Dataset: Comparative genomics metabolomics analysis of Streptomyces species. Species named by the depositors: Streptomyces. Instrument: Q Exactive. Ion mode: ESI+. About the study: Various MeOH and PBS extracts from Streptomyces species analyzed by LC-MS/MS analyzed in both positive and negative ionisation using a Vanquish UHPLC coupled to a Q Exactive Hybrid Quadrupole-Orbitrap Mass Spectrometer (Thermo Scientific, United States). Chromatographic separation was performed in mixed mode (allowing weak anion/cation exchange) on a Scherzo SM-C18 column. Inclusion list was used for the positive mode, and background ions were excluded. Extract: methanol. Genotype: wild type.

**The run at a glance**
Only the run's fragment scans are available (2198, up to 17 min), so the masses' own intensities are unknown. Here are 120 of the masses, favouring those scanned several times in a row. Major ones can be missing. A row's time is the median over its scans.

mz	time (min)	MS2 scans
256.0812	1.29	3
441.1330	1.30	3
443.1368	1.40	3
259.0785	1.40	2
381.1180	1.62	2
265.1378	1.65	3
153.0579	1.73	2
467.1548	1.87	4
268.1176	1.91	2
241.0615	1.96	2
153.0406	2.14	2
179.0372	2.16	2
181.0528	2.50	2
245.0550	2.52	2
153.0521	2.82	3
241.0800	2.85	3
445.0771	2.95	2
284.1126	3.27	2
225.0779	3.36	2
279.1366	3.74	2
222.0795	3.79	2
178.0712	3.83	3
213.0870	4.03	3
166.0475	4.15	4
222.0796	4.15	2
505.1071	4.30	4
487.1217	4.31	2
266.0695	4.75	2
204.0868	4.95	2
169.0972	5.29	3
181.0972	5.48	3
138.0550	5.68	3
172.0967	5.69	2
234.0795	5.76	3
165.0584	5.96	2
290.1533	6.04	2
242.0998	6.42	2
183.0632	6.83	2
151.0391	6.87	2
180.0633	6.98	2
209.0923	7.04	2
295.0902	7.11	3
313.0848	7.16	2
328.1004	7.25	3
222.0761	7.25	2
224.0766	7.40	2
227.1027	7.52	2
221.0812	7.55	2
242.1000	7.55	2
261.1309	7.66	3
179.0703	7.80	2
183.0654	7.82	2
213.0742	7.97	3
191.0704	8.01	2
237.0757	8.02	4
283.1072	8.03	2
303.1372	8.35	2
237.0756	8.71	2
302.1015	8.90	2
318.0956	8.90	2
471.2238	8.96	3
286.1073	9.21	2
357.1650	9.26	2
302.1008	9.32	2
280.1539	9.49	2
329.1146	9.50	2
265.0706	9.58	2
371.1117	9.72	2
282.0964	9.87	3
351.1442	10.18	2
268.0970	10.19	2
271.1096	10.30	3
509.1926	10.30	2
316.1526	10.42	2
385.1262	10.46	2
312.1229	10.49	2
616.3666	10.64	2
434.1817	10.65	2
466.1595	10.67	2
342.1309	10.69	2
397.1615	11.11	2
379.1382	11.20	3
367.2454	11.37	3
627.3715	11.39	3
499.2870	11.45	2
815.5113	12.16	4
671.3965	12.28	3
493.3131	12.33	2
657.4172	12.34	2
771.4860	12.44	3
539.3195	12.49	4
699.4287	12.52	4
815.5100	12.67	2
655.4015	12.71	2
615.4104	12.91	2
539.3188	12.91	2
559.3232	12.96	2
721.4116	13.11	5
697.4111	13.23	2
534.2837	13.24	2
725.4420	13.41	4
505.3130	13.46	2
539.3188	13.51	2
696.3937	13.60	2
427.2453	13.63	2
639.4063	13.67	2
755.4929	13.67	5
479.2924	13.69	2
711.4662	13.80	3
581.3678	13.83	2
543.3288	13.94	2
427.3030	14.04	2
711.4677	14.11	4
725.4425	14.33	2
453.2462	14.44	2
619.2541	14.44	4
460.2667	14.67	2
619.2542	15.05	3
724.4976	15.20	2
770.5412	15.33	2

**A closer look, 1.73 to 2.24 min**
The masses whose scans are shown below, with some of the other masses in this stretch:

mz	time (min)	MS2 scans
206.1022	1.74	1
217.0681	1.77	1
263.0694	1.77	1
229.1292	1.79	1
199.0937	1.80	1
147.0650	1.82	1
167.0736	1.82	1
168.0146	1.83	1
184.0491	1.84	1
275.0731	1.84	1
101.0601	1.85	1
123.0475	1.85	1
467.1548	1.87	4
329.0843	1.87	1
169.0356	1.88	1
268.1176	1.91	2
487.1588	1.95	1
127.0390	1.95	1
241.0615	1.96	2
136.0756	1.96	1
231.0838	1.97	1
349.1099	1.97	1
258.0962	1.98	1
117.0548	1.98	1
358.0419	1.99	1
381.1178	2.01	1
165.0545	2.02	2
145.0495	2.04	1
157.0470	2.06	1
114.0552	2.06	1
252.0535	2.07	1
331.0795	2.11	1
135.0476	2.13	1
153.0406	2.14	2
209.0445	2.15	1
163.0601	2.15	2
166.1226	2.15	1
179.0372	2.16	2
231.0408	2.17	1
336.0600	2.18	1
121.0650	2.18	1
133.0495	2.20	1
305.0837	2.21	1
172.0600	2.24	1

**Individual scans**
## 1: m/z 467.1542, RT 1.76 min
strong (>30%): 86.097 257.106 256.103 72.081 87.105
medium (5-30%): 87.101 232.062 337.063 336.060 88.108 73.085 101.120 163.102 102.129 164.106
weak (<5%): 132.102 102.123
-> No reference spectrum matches. No formula scored well. By mass alone: 86.097 C5H12N+, 72.081 C4H10N+. Often a marker: 86.097 (leucine or isoleucine immonium); isomers are possible.

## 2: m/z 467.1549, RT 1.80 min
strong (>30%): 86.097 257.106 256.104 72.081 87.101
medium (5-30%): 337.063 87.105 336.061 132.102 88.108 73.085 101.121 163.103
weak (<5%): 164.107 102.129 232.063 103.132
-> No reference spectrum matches. No formula scored well. By mass alone: 132.102 C6H14NO2+, 86.097 C5H12N+, 72.081 C4H10N+. Often a marker: 86.097 (leucine or isoleucine immonium); isomers are possible.

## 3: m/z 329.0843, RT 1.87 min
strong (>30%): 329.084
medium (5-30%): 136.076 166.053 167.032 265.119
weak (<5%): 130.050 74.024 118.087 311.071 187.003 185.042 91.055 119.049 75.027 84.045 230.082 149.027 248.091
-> The ion is C12H18NaO9+. Another ion of the same compound would help confirm this.

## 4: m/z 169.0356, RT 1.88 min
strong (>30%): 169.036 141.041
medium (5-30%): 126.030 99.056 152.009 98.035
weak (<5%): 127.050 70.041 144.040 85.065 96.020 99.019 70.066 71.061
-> [M+H]+ of C5H4N4O3, probably Uric acid, O=c1[nH]c(=O)c2[nH]c(O)nc2[nH]1. Estimated probability 0.86.
Structure candidates for C5H4N4O3 [M+H]+, most likely first: Uric acid, O=c1[nH]c(=O)c2[nH]c(O)nc2[nH]1, p=0.86 | 2,4-dihydro-1H-pyrazolo[4,3-d]pyrimidine-3,5,7-trione, O=c1[nH]c(=O)c2[nH][nH]c(=O)c2[nH]1, p=0.04 | other, p=0.10
Fragment ions: m/z 169.036 C5H5N4O3+ (precursor) | m/z 141.041 C4H5N4O2+ loss of CO | m/z 126.030 C4H4N3O2+ loss of HNCO | m/z 99.019 C3H3N2O2+ loss of C2H2N2O | m/z 98.035 C3H4N3O+ loss of C2HNO2 | m/z 96.020 C3H2N3O+ loss of C2H3NO2

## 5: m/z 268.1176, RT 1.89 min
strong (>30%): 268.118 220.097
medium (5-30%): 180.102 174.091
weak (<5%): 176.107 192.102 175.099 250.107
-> Tentative composition C13H18NO5+. Estimated probability 0.84.
Fragment ions: m/z 268.118 C13H18NO5+ (precursor) | m/z 220.097 C12H14NO3+ loss of CH4O2 | m/z 192.102 C11H14NO2+ loss of C2H4O3 | m/z 180.102 C10H14NO2+ loss of C3H4O3 | m/z 176.107 C11H14NO+ loss of C2H4O4 | m/z 174.091 C11H12NO+ loss of C2H6O4

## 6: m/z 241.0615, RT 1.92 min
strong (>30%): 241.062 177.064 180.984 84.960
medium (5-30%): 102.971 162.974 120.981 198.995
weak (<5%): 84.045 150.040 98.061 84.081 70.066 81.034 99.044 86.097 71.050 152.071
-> Ion C8H14N2NaO3S+, likely [M+Na]+ of C8H14N2O3S; structure open. Another ion of the same compound would help confirm this. Estimated probability 0.92.
Fragment ions: m/z 241.062 C8H14N2NaO3S+ (precursor) | m/z 177.064 C7H10N2NaO2+ loss of CH4OS | m/z 99.044 C5H7O2+ | m/z 98.061 C5H8NO+ | m/z 84.081 C5H10N+ | m/z 84.045 C4H6NO+ | m/z 81.034 C5H5O+ | m/z 70.066 C4H8N+

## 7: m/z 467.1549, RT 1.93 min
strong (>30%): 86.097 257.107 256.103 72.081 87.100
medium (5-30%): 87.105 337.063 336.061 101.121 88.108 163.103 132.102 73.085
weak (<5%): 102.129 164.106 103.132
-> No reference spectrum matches. Tentative formulas, best first: C26H28ClN2O2S+ 0.16. By mass alone: 132.102 C6H14NO2+, 86.097 C5H12N+, 72.081 C4H10N+. Often a marker: 86.097 (leucine or isoleucine immonium); isomers are possible.

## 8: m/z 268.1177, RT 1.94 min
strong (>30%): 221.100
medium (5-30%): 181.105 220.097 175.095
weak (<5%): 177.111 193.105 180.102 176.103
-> Tentative composition C13H18NO5+. A better scan would help confirm this. Some main peaks are unassigned, so the spectrum may be mixed.

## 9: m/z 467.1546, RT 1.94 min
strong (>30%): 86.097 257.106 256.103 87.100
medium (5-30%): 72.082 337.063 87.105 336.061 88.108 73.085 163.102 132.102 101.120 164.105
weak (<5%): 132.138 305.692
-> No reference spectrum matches. No formula scored well. By mass alone: 132.102 C6H14NO2+, 86.097 C5H12N+, 72.082 C4H10N+. Often a marker: 86.097 (leucine or isoleucine immonium); isomers are possible.

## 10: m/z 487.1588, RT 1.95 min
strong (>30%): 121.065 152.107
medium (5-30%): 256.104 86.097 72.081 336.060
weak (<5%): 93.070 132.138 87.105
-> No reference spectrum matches. Tentative formulas, best first: C17H31N2O12S+ 0.70. Assuming C17H31N2O12S+: fragment formulas: 336.060 C8H18NO11S+, 256.104 C8H18NO8+, 152.107 C9H14NO+, 121.065 C8H9O+, 86.097 C5H12N+, 72.081 C4H10N+.

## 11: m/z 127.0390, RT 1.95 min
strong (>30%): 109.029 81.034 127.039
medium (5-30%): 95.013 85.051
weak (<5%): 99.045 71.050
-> The ion is C6H7O3+. Estimated probability 1.00.
Fragment ions: m/z 127.039 C6H7O3+ (precursor) | m/z 109.029 C6H5O2+ loss of H2O | m/z 99.045 C5H7O2+ loss of CO | m/z 95.013 C5H3O2+ loss of CH4O | m/z 81.034 C5H5O+ loss of CH2O2

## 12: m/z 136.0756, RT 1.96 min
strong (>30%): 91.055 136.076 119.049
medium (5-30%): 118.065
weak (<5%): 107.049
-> The ion is C8H10NO+. Estimated probability 1.00.
Fragment ions: m/z 136.076 C8H10NO+ (precursor) | m/z 119.049 C8H7O+ loss of NH3 | m/z 118.065 C8H8N+ loss of H2O | m/z 91.055 C7H7+ loss of CH3NO

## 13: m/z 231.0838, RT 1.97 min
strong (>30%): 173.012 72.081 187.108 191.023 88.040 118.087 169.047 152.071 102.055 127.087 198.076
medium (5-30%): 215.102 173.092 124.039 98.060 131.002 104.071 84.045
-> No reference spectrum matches. No formula scored well. By mass alone: 173.092 C7H13N2O3+, 152.071 C8H10NO2+, 127.087 C6H11N2O+, 124.039 C6H6NO2+, 102.055 C4H8NO2+, 98.060 C5H8NO+, 88.040 C3H6NO2+, 84.045 C4H6NO+. Often a marker: 84.045 (glutamate or glutamine fragment); isomers are possible.

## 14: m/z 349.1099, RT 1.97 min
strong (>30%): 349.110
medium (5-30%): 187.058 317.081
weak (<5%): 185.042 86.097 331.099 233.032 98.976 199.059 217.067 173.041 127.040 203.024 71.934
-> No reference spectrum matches. No formula scored well. Losses from the precursor: C5H8O4 to 217.067, C6H10O5 to 187.058. By mass alone: 127.040 C6H7O3+, 86.097 C5H12N+. Often a marker: 86.097 (leucine or isoleucine immonium); isomers are possible.

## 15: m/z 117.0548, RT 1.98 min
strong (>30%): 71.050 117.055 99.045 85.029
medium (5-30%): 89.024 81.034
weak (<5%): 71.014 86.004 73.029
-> Ion C5H9O3+, likely [M+H]+ of C5H8O3; structure open. Estimated probability 0.75.
Fragment ions: m/z 117.055 C5H9O3+ (precursor) | m/z 99.045 C5H7O2+ loss of H2O | m/z 89.024 C3H5O3+ loss of C2H4 | m/z 85.029 C4H5O2+ loss of CH4O | m/z 81.034 C5H5O+ loss of 2 H2O | m/z 71.050 C4H7O+ loss of CH2O2 | m/z 71.014 C3H3O2+ loss of C2H6O

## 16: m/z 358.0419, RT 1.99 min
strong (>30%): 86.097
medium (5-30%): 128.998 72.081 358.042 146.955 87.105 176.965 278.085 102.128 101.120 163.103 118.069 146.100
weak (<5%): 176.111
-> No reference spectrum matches. Tentative formulas, best first: C16H18Cl2NO2S+ 0.10. Losses from the precursor: SO3 to 278.085. By mass alone: 102.128 C6H16N+, 86.097 C5H12N+, 72.081 C4H10N+. Often a marker: 86.097 (leucine or isoleucine immonium); isomers are possible.

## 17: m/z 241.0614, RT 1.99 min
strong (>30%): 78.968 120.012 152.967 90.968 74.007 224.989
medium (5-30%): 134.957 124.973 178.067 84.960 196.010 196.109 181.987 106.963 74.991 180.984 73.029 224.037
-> Tentative composition C8H14N2NaO3S+. Another ion of the same compound would help confirm this. Some main peaks are unassigned, so the spectrum may be mixed.

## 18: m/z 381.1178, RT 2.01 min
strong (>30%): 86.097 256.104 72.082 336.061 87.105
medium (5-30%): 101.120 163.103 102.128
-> Level 4: C20H17FN4OS | [M+H]+.
Fragment ions: m/z 336.061 C18H11FN3OS+ loss of C2H7N | m/z 256.104 C15H16N2S+• | m/z 72.082 C4H10N+

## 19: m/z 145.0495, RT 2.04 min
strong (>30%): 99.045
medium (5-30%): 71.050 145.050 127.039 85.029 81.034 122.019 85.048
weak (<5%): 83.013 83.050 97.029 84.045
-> The ion is C6H9O4+. Estimated probability 1.00.
Fragment ions: m/z 145.050 C6H9O4+ (precursor) | m/z 127.039 C6H7O3+ loss of H2O | m/z 99.045 C5H7O2+ loss of CH2O2 | m/z 85.029 C4H5O2+ loss of C2H4O2 | m/z 81.034 C5H5O+ loss of CH2O2 + H2O | m/z 71.050 C4H7O+ loss of C2H2O3

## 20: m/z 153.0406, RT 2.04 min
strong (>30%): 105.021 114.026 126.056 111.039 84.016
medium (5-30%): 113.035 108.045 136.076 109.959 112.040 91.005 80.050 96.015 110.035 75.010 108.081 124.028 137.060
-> Tentative composition C5H5N4O2+. A better scan would help confirm this. Some main peaks are unassigned, so the spectrum may be mixed.

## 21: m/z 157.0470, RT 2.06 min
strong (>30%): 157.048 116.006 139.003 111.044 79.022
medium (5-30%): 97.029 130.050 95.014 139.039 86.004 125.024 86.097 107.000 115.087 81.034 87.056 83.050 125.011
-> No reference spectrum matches. No formula scored well. By mass alone: 87.056 C3H7N2O+.

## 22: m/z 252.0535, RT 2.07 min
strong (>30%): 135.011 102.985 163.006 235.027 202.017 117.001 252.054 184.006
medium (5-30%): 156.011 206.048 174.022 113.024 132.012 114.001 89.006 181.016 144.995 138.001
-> Ion C8H14NO6S+, likely [M+H]+ of C8H13NO6S; structure open. Estimated probability 0.97.
Structure candidates for C8H13NO6S [M+H]+, most likely first: COC(=O)CC(SCC(N)C(=O)O)C(=O)O, p=0.11 | COC(=O)C(CC(=O)O)SCC(N)C(=O)O, p=0.09 | other, p=0.80
Fragment ions: m/z 252.054 C8H14NO6S+ (precursor) | m/z 235.027 C8H11O6S+ loss of NH3 | m/z 206.048 C7H12NO4S+ loss of CH2O2 | m/z 202.017 C7H8NO4S+ | m/z 184.006 C7H6NO3S+ | m/z 181.016 C5H9O5S+ loss of C3H5NO | m/z 174.022 C6H8NO3S+ loss of C2H6O3 | m/z 163.006 C5H7O4S+ loss of C3H7NO2 | m/z 156.011 C6H6NO2S+ | m/z 144.995 C5H5O3S+ | m/z 138.001 C6H4NOS+ | m/z 135.011 C4H7O3S+ | m/z 132.012 C4H6NO2S+ | m/z 117.001 C4H5O2S+ | m/z 114.001 C4H4NOS+ | m/z 113.024 C5H5O3+ | m/z 102.985 C3H3O2S+ | m/z 89.006 C3H5OS+

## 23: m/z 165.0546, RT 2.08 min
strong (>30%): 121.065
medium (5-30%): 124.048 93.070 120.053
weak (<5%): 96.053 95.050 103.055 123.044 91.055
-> The ion is C9H9O3+. Estimated probability 1.00.
Fragment ions: m/z 121.065 C8H9O+ loss of CO2 | m/z 93.070 C7H9+ loss of C2O3

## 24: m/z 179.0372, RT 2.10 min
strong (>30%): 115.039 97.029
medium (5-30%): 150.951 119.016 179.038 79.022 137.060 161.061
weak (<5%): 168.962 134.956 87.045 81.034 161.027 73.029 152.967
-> Ion C6H11O4S+, likely [M+H]+ of C6H10O4S; structure open. Estimated probability 0.84.
Fragment ions: m/z 179.038 C6H11O4S+ (precursor) | m/z 119.016 C4H7O2S+ loss of C2H4O2 | m/z 115.039 C5H7O3+ loss of CH4OS | m/z 97.029 C5H5O2+ | m/z 87.045 C4H7O2+ loss of C2H4O2S | m/z 81.034 C5H5O+ | m/z 79.022 C2H7OS+

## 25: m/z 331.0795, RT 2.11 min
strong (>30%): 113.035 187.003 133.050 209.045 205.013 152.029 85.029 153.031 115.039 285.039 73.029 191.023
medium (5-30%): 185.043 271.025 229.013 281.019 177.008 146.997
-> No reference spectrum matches. No formula scored well. Losses from the precursor: C2H6O to 285.039. By mass alone: 133.050 C5H9O4+, 115.039 C5H7O3+, 113.035 C4H5N2O2+, 85.029 C4H5O2+, 73.029 C3H5O2+.

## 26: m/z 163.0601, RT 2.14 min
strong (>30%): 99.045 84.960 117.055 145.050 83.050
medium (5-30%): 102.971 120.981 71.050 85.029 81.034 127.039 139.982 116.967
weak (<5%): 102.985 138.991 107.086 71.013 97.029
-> The ion is C6H11O5+. Estimated probability 1.00.
Fragment ions: m/z 145.050 C6H9O4+ loss of H2O | m/z 127.039 C6H7O3+ loss of 2 H2O | m/z 117.055 C5H9O3+ loss of CH2O2 | m/z 99.045 C5H7O2+ loss of CH2O2 + H2O | m/z 85.029 C4H5O2+ loss of C2H6O3 | m/z 83.050 C5H7O+ loss of CH4O4 | m/z 81.034 C5H5O+ | m/z 71.050 C4H7O+ loss of C2H4O4

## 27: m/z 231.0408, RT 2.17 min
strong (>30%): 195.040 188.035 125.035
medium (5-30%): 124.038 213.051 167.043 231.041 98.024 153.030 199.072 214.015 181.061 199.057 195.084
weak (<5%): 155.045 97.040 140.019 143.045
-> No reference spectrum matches. Tentative formulas, best first: C11H7N2O4+ 0.60. The first would be C11H6N2O4 as [M+H]+. Losses from the precursor: HNCO to 188.035. By mass alone: 153.030 C6H5N2O3+, 125.035 C5H5N2O2+, 98.024 C4H4NO2+.

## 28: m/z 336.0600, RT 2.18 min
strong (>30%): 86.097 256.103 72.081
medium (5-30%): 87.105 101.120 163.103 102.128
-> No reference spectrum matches. No formula scored well. Losses from the precursor: SO3 to 256.103. By mass alone: 102.128 C6H16N+, 86.097 C5H12N+, 72.081 C4H10N+. Often a marker: 86.097 (leucine or isoleucine immonium); isomers are possible.

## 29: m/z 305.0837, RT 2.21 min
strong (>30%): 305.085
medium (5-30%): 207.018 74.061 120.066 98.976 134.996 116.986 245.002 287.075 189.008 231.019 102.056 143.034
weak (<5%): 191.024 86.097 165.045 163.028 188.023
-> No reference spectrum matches. No formula scored well. Losses from the precursor: H2O to 287.075. By mass alone: 74.061 C3H8NO+.

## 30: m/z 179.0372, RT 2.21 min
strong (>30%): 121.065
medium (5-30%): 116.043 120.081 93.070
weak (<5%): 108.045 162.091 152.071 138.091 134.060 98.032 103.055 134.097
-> The ion is C6H11O4S+. A better scan would help confirm this. Some main peaks are unassigned, so the spectrum may be mixed.

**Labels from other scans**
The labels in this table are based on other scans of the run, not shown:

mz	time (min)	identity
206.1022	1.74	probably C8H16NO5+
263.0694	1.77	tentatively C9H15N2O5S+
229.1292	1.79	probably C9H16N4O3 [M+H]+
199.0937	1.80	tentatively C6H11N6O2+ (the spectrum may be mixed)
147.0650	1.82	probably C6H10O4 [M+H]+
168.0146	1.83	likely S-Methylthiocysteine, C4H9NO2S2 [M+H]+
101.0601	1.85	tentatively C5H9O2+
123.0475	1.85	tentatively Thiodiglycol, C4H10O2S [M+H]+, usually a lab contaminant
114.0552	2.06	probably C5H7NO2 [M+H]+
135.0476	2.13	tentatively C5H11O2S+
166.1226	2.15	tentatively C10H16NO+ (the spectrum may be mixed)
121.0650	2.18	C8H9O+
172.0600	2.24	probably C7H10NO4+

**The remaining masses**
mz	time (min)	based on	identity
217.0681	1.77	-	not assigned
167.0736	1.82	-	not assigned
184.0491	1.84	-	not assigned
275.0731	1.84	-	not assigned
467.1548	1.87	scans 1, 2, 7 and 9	not assigned
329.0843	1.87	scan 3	probably C12H18NaO9+
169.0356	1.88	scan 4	likely Uric acid, C5H4N4O3 [M+H]+
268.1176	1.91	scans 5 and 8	tentatively C13H18NO5+
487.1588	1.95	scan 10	not assigned
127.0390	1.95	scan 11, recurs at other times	C6H7O3+ (perhaps background, or a peak's tail)
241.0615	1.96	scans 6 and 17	probably C8H14N2O3S [M+Na]+
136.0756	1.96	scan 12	C8H10NO+
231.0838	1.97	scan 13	not assigned
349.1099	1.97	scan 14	not assigned
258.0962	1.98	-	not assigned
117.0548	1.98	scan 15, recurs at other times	probably C5H8O3 [M+H]+ (perhaps background, or a peak's tail)
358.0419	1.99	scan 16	not assigned
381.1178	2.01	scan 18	probably C20H17FN4OS [M+H]+
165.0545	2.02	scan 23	C9H9O3+
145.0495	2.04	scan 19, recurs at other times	C6H9O4+ (perhaps background, or a peak's tail)
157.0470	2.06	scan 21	not assigned
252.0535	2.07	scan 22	probably C8H13NO6S [M+H]+
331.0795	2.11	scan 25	not assigned
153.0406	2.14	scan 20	tentatively C5H5N4O2+ (the spectrum may be mixed)
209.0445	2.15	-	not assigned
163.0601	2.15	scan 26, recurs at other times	C6H11O5+ (perhaps background, or a peak's tail)
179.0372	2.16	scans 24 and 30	probably C6H10O4S [M+H]+
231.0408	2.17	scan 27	not assigned
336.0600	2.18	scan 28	not assigned
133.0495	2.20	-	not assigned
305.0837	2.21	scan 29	not assigned